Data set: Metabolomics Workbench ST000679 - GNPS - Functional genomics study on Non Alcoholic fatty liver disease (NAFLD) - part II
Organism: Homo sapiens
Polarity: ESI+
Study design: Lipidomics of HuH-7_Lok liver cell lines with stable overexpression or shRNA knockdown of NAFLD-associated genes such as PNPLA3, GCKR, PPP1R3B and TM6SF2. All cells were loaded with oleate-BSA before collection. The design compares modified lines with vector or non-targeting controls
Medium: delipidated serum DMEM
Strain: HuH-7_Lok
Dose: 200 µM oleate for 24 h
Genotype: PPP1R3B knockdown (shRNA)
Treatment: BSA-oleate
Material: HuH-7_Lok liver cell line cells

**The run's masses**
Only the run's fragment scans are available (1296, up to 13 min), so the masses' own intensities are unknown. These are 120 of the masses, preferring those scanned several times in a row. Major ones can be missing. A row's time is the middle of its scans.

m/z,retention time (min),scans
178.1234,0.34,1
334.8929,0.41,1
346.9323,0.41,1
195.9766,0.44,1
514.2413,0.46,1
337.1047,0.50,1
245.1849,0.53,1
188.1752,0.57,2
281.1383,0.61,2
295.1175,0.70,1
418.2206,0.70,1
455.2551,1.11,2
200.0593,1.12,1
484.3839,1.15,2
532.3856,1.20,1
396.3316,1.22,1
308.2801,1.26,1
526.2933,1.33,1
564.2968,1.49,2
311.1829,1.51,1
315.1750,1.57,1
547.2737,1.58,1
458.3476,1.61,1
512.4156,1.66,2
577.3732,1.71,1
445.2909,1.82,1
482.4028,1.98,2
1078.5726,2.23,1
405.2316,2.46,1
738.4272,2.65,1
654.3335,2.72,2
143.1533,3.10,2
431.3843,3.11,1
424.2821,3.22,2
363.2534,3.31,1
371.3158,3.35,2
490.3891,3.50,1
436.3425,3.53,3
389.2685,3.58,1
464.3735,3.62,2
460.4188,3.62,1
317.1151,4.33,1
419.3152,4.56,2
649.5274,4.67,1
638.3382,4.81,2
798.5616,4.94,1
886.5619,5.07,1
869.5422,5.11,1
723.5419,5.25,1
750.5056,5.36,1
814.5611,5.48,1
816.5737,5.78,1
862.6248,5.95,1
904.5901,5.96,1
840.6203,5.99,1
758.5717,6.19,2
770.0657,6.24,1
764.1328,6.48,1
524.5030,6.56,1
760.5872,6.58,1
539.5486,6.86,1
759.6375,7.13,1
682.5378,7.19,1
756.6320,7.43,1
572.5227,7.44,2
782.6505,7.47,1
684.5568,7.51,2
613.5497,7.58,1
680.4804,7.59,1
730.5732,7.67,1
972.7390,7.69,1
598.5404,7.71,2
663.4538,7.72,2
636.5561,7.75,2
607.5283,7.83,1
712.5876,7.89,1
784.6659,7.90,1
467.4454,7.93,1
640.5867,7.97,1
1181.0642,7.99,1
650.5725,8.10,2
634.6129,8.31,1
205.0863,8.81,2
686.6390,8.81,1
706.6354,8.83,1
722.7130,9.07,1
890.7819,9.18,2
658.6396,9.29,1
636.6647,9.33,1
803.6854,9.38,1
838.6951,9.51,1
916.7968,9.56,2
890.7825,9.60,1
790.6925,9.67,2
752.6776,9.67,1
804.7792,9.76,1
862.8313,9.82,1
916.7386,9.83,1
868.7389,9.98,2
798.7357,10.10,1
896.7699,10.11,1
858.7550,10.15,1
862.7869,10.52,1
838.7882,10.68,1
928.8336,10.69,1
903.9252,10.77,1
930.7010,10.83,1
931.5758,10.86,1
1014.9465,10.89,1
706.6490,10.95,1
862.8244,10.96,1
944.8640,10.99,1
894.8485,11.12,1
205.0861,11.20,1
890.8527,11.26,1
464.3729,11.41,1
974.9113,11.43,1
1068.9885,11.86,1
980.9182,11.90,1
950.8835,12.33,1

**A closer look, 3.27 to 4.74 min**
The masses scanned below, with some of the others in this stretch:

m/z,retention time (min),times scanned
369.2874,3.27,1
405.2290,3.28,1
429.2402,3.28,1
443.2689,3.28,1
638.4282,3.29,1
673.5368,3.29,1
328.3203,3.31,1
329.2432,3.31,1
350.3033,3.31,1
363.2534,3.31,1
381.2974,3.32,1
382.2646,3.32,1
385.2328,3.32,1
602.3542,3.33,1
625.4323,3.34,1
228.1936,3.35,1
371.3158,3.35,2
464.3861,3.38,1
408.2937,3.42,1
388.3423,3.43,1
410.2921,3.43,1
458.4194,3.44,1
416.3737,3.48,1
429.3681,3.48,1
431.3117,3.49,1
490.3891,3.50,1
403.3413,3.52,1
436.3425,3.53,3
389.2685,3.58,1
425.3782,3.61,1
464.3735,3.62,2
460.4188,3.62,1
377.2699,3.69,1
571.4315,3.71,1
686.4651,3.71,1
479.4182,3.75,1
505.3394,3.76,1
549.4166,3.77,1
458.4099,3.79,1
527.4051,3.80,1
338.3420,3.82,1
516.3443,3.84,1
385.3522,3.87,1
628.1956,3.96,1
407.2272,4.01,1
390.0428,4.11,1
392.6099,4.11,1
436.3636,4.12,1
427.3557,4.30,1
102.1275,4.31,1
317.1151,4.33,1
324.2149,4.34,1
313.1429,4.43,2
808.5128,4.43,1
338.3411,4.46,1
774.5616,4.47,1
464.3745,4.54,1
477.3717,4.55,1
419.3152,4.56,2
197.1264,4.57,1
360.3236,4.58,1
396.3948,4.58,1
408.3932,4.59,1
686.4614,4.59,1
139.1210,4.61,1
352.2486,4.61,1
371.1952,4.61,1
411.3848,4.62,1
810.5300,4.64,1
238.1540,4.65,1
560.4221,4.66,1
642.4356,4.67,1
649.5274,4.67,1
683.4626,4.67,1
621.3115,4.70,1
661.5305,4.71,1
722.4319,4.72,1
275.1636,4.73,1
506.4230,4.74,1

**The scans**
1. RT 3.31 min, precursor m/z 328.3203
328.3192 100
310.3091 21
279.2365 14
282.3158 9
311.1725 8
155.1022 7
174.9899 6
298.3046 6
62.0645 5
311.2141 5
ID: Ion formula probably C20H42NO2+.

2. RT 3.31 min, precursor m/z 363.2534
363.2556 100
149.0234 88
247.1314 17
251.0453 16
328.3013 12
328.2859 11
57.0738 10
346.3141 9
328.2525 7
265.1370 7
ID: [M+H]+ of C22H34O4; a weak lead is Diheptyl phthalate, CCCCCCCOC(=O)c1ccccc1C(=O)OCCCCCCC or something close to it. This scan alone may not settle the call. Estimated probability 0.67.
Possible structures for C22H34O4 [M+H]+ (probability):
Diheptyl phthalate, CCCCCCCOC(=O)c1ccccc1C(=O)OCCCCCCC: 31%
Diisoheptyl phthalate, CC(C)CCCCOC(=O)c1ccccc1C(=O)OCCCCC(C)C: 6%
not listed: 63%
Fragment ions:
m/z 149.0234 C8H5O3+
m/z 247.1314 C15H19O3+
m/z 363.2556 C22H35O4+ (precursor)

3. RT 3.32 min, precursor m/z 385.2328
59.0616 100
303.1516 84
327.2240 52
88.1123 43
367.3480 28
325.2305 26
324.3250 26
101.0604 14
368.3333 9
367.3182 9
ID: Comes out with scan 2, and the two masses fit one molecule, C22H34O4, as [M+H]+ there and [M+Na]+ here. From this scan alone: Fragments with one fitting formula: 101.0604 C5H9O2+, 88.1123 C5H14N+. No formula scored well. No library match.

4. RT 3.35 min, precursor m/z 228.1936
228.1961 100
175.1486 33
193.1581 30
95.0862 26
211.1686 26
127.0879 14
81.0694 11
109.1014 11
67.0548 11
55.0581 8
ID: Fragments with one fitting formula: 81.0694 C6H9+. No formula scored well. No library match.

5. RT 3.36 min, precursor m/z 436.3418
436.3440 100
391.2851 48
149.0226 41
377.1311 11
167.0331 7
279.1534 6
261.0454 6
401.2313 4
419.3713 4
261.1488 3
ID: Likely formula C26H42O4 ([M+NH4]+, ion C26H46NO4+). Estimated probability 0.88. Likely class: Benzene and substituted derivatives. This scan alone may not settle the call.
Fragment ions:
m/z 149.0226 C8H5O3+
m/z 167.0331 C8H7O4+
m/z 391.2851 C24H39O4+
m/z 436.3440 C26H46NO4+ (precursor)

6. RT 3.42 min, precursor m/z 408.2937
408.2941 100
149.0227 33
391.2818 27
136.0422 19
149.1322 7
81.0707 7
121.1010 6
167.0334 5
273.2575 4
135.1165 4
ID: Likely formula C24H41NO2S ([M+H]+, ion C24H42NO2S+).

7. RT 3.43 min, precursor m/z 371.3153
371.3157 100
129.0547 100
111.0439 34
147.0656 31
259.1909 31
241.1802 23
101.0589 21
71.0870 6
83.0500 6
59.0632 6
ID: Level 2: Di(2-ethylhexyl) adipate | C22H42O4 | [M+H]+ | C(CC)CC(CC)COC(=O)CCCCC(=O)OCC(CC)CCCC.
Fragment ions:
m/z 83.0500 C5H7O+
m/z 101.0589 C5H9O2+
m/z 111.0439 C6H7O2+
m/z 129.0547 C6H9O3+
m/z 147.0656 C6H11O4+
m/z 241.1802 C14H25O3+ from *C(=O)CCCCC(=O)OCC(CC)CCCC
m/z 259.1909 C14H27O4+ from *OC(=O)CCCCC(=O)OCC(CC)CCCC
m/z 371.3157 C22H43O4+ (precursor)

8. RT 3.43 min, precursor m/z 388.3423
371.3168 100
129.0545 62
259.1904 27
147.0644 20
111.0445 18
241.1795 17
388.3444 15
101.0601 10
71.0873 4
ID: Appears at about the same time as scan 7, and the two masses fit one molecule, C22H42O4, as [M+H]+ there and [M+NH4]+ here. So this ion is probably C22H46NO4+.
Fragment ions:
m/z 101.0601 C5H9O2+
m/z 111.0445 C6H7O2+
m/z 129.0545 C6H9O3+
m/z 147.0644 C6H11O4+
m/z 259.1904 C14H27O4+
m/z 371.3168 C22H43O4+
m/z 388.3444 C22H46NO4+ (precursor)

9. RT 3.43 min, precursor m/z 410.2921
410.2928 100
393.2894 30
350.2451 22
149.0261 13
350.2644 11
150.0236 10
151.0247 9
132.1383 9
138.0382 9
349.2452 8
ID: Fragments with one fitting formula: 132.1383 C7H18NO+. No formula scored well. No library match.

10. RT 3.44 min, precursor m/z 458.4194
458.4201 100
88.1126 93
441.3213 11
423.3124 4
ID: Fragments with one fitting formula: 88.1126 C5H14N+. Ranked ion formulas (unconfirmed): C27H56NO4+ 0.49. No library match.

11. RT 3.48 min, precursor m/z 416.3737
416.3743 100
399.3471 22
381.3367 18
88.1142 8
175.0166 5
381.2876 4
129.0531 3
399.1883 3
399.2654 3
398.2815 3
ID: Composition C24H50NO4+; not identified further.

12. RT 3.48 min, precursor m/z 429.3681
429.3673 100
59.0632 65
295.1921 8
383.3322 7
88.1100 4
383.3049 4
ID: Composition C24H49N2O4+; not identified further. Another ion of the same compound would help confirm this.

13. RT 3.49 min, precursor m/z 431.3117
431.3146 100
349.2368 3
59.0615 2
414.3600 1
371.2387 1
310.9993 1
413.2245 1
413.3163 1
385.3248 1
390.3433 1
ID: Ion formula probably C25H44NaO4+. Another ion of the same compound would help confirm this.

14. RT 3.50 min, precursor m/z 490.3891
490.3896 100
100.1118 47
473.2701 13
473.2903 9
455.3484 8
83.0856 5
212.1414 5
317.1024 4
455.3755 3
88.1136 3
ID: Ion formula probably C30H52NO4+. This scan alone may not settle the call. Estimated probability 0.74.
Fragment ions:
m/z 83.0856 C6H11+
m/z 100.1118 C6H14N+
m/z 490.3896 C30H52NO4+ (precursor)

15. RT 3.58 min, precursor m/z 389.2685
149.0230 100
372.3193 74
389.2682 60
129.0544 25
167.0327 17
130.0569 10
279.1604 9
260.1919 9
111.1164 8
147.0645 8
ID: [M+H]+ of C24H36O4; a weak lead is 2-O-(2-cyclohexylethyl) 1-O-octyl benzene-1,2-dicarboxylate, CCCCCCCCOC(=O)c1ccccc1C(=O)OCCC1CCCCC1 or something close to it. Estimated probability 0.51.
Possible structures for C24H36O4 [M+H]+ (probability):
2-O-(2-cyclohexylethyl) 1-O-octyl benzene-1,2-dicarboxylate, CCCCCCCCOC(=O)c1ccccc1C(=O)OCCC1CCCCC1: 14%
2-[(E)-hexadec-7-enoxy]carbonylbenzoic acid, CCCCCCCCC=CCCCCCCOC(=O)c1ccccc1C(=O)O: 11%
not listed: 75%
Fragment ions:
m/z 111.1164 C8H15+
m/z 129.0544 C6H9O3+
m/z 147.0645 C6H11O4+
m/z 149.0230 C8H5O3+
m/z 279.1604 C16H23O4+
m/z 389.2682 C24H37O4+ (precursor)

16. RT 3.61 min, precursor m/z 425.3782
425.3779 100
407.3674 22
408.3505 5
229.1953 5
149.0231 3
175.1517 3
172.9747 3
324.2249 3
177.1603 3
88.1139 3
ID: Composition C30H49O+; not identified further.

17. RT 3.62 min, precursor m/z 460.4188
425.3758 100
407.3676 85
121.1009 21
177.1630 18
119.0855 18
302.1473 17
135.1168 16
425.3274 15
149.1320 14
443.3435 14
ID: Fragments with one fitting formula: 149.1320 C11H17+, 135.1168 C10H15+, 121.1009 C9H13+, 119.0855 C9H11+. No formula scored well. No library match.

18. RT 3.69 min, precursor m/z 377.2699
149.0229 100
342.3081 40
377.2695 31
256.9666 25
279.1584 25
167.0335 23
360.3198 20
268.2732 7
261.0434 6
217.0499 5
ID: Likely formula C23H36O4 ([M+H]+, ion C23H37O4+). Estimated probability 0.99.
Possible structures for C23H36O4 [M+H]+ (probability):
2-O-heptan-2-yl 1-O-octyl benzene-1,2-dicarboxylate, CCCCCCCCOC(=O)c1ccccc1C(=O)OC(C)CCCCC: 21%
CCCCCCCCOC(=O)c1ccccc1C(=O)OC(C)CCC(C)C: 10%
CCCCCCCCOC(=O)c1ccccc1C(=O)OC(C(C)C)C(C)C: 5%
2-pentadecoxycarbonylbenzoic acid, CCCCCCCCCCCCCCCOC(=O)c1ccccc1C(=O)O: 5%
not listed: 59%
Fragment ions:
m/z 149.0229 C8H5O3+
m/z 167.0335 C8H7O4+
m/z 279.1584 C16H23O4+
m/z 377.2695 C23H37O4+ (precursor)

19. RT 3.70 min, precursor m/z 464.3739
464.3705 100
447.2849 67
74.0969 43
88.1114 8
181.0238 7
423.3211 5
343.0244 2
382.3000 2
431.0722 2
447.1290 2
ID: Ion formula probably C28H50NO4+. This scan alone may not settle the call.

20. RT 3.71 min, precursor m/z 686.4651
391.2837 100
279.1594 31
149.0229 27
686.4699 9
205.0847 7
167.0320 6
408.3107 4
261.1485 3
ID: Ranked ion formulas (unconfirmed): C40H64NO8+ 0.29. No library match.

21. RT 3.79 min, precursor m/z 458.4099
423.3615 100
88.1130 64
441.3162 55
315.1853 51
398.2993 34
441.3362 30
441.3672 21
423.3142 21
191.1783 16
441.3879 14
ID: Fragments with one fitting formula: 88.1130 C5H14N+. No formula scored well. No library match.

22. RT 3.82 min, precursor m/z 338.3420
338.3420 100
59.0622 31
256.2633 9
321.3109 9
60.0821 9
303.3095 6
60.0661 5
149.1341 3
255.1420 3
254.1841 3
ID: Ion formula probably C22H44NO+. This scan alone may not settle the call.

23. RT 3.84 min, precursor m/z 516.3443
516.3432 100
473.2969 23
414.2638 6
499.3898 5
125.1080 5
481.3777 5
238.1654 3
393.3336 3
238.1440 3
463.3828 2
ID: Ion formula probably C25H52NNaO6P+. This scan alone may not settle the call.

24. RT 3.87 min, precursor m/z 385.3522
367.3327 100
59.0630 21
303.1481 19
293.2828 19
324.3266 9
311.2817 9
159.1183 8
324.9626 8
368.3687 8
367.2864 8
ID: No formula scored well. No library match.

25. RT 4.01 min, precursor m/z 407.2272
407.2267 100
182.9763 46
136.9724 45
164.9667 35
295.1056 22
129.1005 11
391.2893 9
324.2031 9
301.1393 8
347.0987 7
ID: No formula scored well. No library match.

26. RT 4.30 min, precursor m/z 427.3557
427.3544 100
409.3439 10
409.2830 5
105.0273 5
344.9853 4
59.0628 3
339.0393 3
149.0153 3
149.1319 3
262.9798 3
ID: Neutral losses: H2O to 409.3439. Fragments with one fitting formula: 149.1319 C11H17+. No formula scored well. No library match.

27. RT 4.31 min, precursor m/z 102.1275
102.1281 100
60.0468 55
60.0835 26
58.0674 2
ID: Ion formula probably C6H16N+.

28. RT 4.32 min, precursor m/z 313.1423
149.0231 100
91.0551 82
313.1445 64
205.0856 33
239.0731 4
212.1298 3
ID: [M+H]+ of C19H20O4; probably Benzyl butyl phthalate, CCCCOC(=O)c1ccccc1C(=O)OCc1ccccc1 or a near isomer. Estimated probability 0.81.
Possible structures for C19H20O4 [M+H]+ (probability):
Benzyl butyl phthalate, CCCCOC(=O)c1ccccc1C(=O)OCc1ccccc1: 45%
not listed: 55%
Fragment ions:
m/z 91.0551 C7H7+
m/z 149.0231 C8H5O3+
m/z 205.0856 C12H13O3+
m/z 313.1445 C19H21O4+ (precursor)

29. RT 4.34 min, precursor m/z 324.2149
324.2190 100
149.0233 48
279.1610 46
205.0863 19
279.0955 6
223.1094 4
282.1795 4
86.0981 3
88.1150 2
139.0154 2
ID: Ion formula probably C18H30NO4+. This scan alone may not settle the call.

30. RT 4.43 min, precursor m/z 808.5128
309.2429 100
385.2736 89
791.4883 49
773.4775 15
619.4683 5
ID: Ion formula probably C44H75NO10P+.
Fragment ions:
m/z 309.2429 C19H33O3+
m/z 619.4683 C34H68O7P+
m/z 773.4775 C44H70O9P+
m/z 791.4883 C44H72O10P+

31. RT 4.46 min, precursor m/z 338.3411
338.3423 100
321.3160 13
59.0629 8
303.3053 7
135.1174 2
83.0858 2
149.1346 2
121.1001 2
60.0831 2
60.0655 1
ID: Composition C22H44NO+; not identified further. Estimated probability 0.99.
Fragment ions:
m/z 83.0858 C6H11+
m/z 135.1174 C10H15+
m/z 303.3053 C22H39+
m/z 321.3160 C22H41O+
m/z 338.3423 C22H44NO+ (precursor)

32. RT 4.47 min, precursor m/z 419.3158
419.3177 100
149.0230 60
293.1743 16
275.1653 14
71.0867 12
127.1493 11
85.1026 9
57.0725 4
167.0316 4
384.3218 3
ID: Ion formula probably C26H43O4+. The call may need more than this one scan. Estimated probability 0.57.
Possible structures for C26H42O4 [M+H]+ (probability):
Diisononyl phthalate, CC(C)CCCCCCOC(=O)c1ccccc1C(=O)OCCCCCCC(C)C: 18%
Bis(3,5,5-trimethylhexyl) phthalate, CC(CCOC(=O)c1ccccc1C(=O)OCCC(C)CC(C)(C)C)CC(C)(C)C: 3%
not listed: 79%
Fragment ions:
m/z 149.0230 C8H5O3+
m/z 275.1653 C17H23O3+
m/z 293.1743 C17H25O4+
m/z 419.3177 C26H43O4+ (precursor)

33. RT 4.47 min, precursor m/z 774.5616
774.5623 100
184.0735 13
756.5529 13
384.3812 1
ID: Ion formula probably C42H81NO9P+. Estimated probability 0.53.
Fragment ions:
m/z 184.0735 C5H15NO4P+
m/z 756.5529 C42H79NO8P+
m/z 774.5623 C42H81NO9P+ (precursor)

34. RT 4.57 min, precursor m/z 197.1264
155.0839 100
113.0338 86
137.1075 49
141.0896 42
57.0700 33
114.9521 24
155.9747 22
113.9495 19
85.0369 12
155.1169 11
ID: Neutral losses: C2H2O to 155.1169. Fragments with one fitting formula: 113.0338 C4H5N2O2+, 57.0700 C4H9+. No formula scored well. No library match.

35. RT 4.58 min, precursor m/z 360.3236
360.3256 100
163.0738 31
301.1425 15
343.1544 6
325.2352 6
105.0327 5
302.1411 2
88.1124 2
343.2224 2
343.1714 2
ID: Composition C22H43NNaO+; not identified further. Another ion of the same compound would help confirm this.

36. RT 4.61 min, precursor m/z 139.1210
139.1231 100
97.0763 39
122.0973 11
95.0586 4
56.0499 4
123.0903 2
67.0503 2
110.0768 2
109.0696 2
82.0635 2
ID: No formula scored well. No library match.

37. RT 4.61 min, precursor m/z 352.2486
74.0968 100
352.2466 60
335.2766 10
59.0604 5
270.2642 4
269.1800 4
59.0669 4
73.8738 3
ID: Composition C20H34NO4+; not identified further. This scan alone may not settle the call. Estimated probability 0.95.
Fragment ions:
m/z 74.0968 C4H12N+
m/z 352.2466 C20H34NO4+ (precursor)

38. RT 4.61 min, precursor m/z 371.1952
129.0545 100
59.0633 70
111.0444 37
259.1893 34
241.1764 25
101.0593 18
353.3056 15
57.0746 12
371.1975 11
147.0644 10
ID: Fragments with one fitting formula: 111.0444 C6H7O2+. No formula scored well. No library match.

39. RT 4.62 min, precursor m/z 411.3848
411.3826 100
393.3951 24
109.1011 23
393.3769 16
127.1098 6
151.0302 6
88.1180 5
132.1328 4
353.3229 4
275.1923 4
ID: Ion formula probably C26H51O3+. This scan alone may not settle the call.

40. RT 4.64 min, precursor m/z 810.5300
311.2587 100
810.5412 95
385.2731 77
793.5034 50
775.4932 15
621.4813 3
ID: Likely formula C44H73O10P ([M+NH4]+, ion C44H77NO10P+). Estimated probability 0.98.
Fragment ions:
m/z 311.2587 C19H35O3+
m/z 775.4932 C44H72O9P+
m/z 793.5034 C44H74O10P+

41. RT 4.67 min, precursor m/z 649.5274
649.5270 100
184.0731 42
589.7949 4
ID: Level 3: SM 30:0;O2 | C35H73N2O6P | [M+H]+. Sum composition; the individual chains are not resolved.
Fragment ions:
m/z 184.0731 C5H15NO4P+
m/z 649.5270 C35H74N2O6P+ (precursor)

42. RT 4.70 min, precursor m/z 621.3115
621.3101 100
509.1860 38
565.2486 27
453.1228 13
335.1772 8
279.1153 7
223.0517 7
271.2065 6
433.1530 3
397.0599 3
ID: Likely formula C33H50O7P2 ([M+H]+, ion C33H51O7P2+). Estimated probability 0.94.
Fragment ions:
m/z 223.0517 C11H12O3P+
m/z 271.2065 C19H27O+
m/z 335.1772 C19H28O3P+
m/z 397.0599 C17H19O7P2+
m/z 433.1530 C19H31O7P2+
m/z 453.1228 C21H27O7P2+
m/z 509.1860 C25H35O7P2+
m/z 565.2486 C29H43O7P2+
m/z 621.3101 C33H51O7P2+ (precursor)

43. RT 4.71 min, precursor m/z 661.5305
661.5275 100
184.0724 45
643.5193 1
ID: Likely formula C36H73N2O6P ([M+H]+, ion C36H74N2O6P+). Estimated probability 0.99. Likely class: Sphingolipids.
Fragment ions:
m/z 184.0724 C5H15NO4P+
m/z 661.5275 C36H74N2O6P+ (precursor)

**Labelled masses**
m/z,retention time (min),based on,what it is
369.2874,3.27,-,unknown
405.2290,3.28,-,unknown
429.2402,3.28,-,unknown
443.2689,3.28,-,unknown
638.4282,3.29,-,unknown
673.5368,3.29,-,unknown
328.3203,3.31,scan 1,tentatively C20H42NO2+
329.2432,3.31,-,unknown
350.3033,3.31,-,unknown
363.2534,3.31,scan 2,"tentatively Diheptyl phthalate or an isomer, C22H34O4 [M+H]+, usually a lab contaminant"
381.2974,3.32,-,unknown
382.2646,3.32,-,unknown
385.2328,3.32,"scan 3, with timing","probably [M+Na]+ of the molecule that gives 363.2534 (tentatively Diheptyl phthalate or an isomer), usually a lab contaminant"
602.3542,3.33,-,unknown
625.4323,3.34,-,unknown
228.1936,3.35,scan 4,unknown
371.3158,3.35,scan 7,"putatively Di(2-ethylhexyl) adipate, C22H42O4 [M+H]+, usually a lab contaminant"
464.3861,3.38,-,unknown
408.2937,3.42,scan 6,probably C24H41NO2S [M+H]+
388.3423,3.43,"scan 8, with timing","probably [M+NH4]+ of the molecule that gives 371.3158 (putatively Di(2-ethylhexyl) adipate), usually a lab contaminant"
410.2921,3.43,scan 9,unknown
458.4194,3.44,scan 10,unknown
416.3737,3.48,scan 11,probably C24H50NO4+
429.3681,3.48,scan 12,probably C24H49N2O4+
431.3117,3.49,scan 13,tentatively C25H44NaO4+
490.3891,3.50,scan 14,tentatively C30H52NO4+
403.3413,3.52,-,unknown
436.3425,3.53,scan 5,probably C26H42O4 [M+NH4]+
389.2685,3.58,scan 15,"tentatively 2-O-(2-cyclohexylethyl) 1-O-octyl benzene-1,2-dicarboxylate or an isomer, C24H36O4 [M+H]+, usually a lab contaminant"
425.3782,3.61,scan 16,probably C30H49O+
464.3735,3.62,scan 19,tentatively C28H50NO4+
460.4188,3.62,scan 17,unknown
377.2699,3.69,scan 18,probably C23H36O4 [M+H]+
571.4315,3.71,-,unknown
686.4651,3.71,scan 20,unknown
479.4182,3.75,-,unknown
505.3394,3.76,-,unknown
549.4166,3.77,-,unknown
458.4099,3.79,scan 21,unknown
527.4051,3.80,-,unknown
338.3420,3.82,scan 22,tentatively C22H44NO+
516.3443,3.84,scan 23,tentatively C25H52NNaO6P+
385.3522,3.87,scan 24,unknown
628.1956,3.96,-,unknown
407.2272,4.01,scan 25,unknown
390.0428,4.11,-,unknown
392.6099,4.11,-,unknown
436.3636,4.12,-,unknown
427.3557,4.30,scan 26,unknown
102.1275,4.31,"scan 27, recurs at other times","tentatively C6H16N+ (perhaps background, or a peak's tail)"
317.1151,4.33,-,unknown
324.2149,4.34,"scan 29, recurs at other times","tentatively C18H30NO4+ (perhaps background, or a peak's tail)"
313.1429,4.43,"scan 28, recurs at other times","likely Benzyl butyl phthalate or an isomer, C19H20O4 [M+H]+, usually a lab contaminant (perhaps background, or a peak's tail)"
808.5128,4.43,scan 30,tentatively C44H75NO10P+
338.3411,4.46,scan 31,C22H44NO+
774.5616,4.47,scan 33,tentatively C42H81NO9P+
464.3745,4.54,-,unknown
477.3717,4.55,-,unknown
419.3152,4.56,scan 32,tentatively C26H43O4+
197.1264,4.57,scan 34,unknown
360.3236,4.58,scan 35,probably C22H43NNaO+
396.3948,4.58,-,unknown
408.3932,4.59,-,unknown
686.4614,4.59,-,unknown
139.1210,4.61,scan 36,unknown
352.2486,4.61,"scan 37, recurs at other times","probably C20H34NO4+ (perhaps background, or a peak's tail)"
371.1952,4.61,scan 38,unknown
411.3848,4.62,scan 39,tentatively C26H51O3+
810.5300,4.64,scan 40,probably C44H73O10P [M+NH4]+
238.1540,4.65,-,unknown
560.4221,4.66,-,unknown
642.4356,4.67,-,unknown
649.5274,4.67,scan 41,"SM 30:0;O2, C35H73N2O6P [M+H]+"
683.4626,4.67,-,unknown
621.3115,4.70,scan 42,probably C33H50O7P2 [M+H]+
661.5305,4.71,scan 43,probably C36H73N2O6P [M+H]+
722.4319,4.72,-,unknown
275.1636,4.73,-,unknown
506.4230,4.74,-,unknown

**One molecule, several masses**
- At 3.31 min, 2 masses probably come from one molecule, tentatively Diheptyl phthalate or an isomer (C22H34O4), usually a lab contaminant: 363.2534 [M+H]+ and 385.2328 [M+Na]+.
- At 3.35 min, 2 masses probably come from one molecule, putatively Di(2-ethylhexyl) adipate (C22H42O4), usually a lab contaminant: 371.3158 [M+H]+ and 388.3423 [M+NH4]+.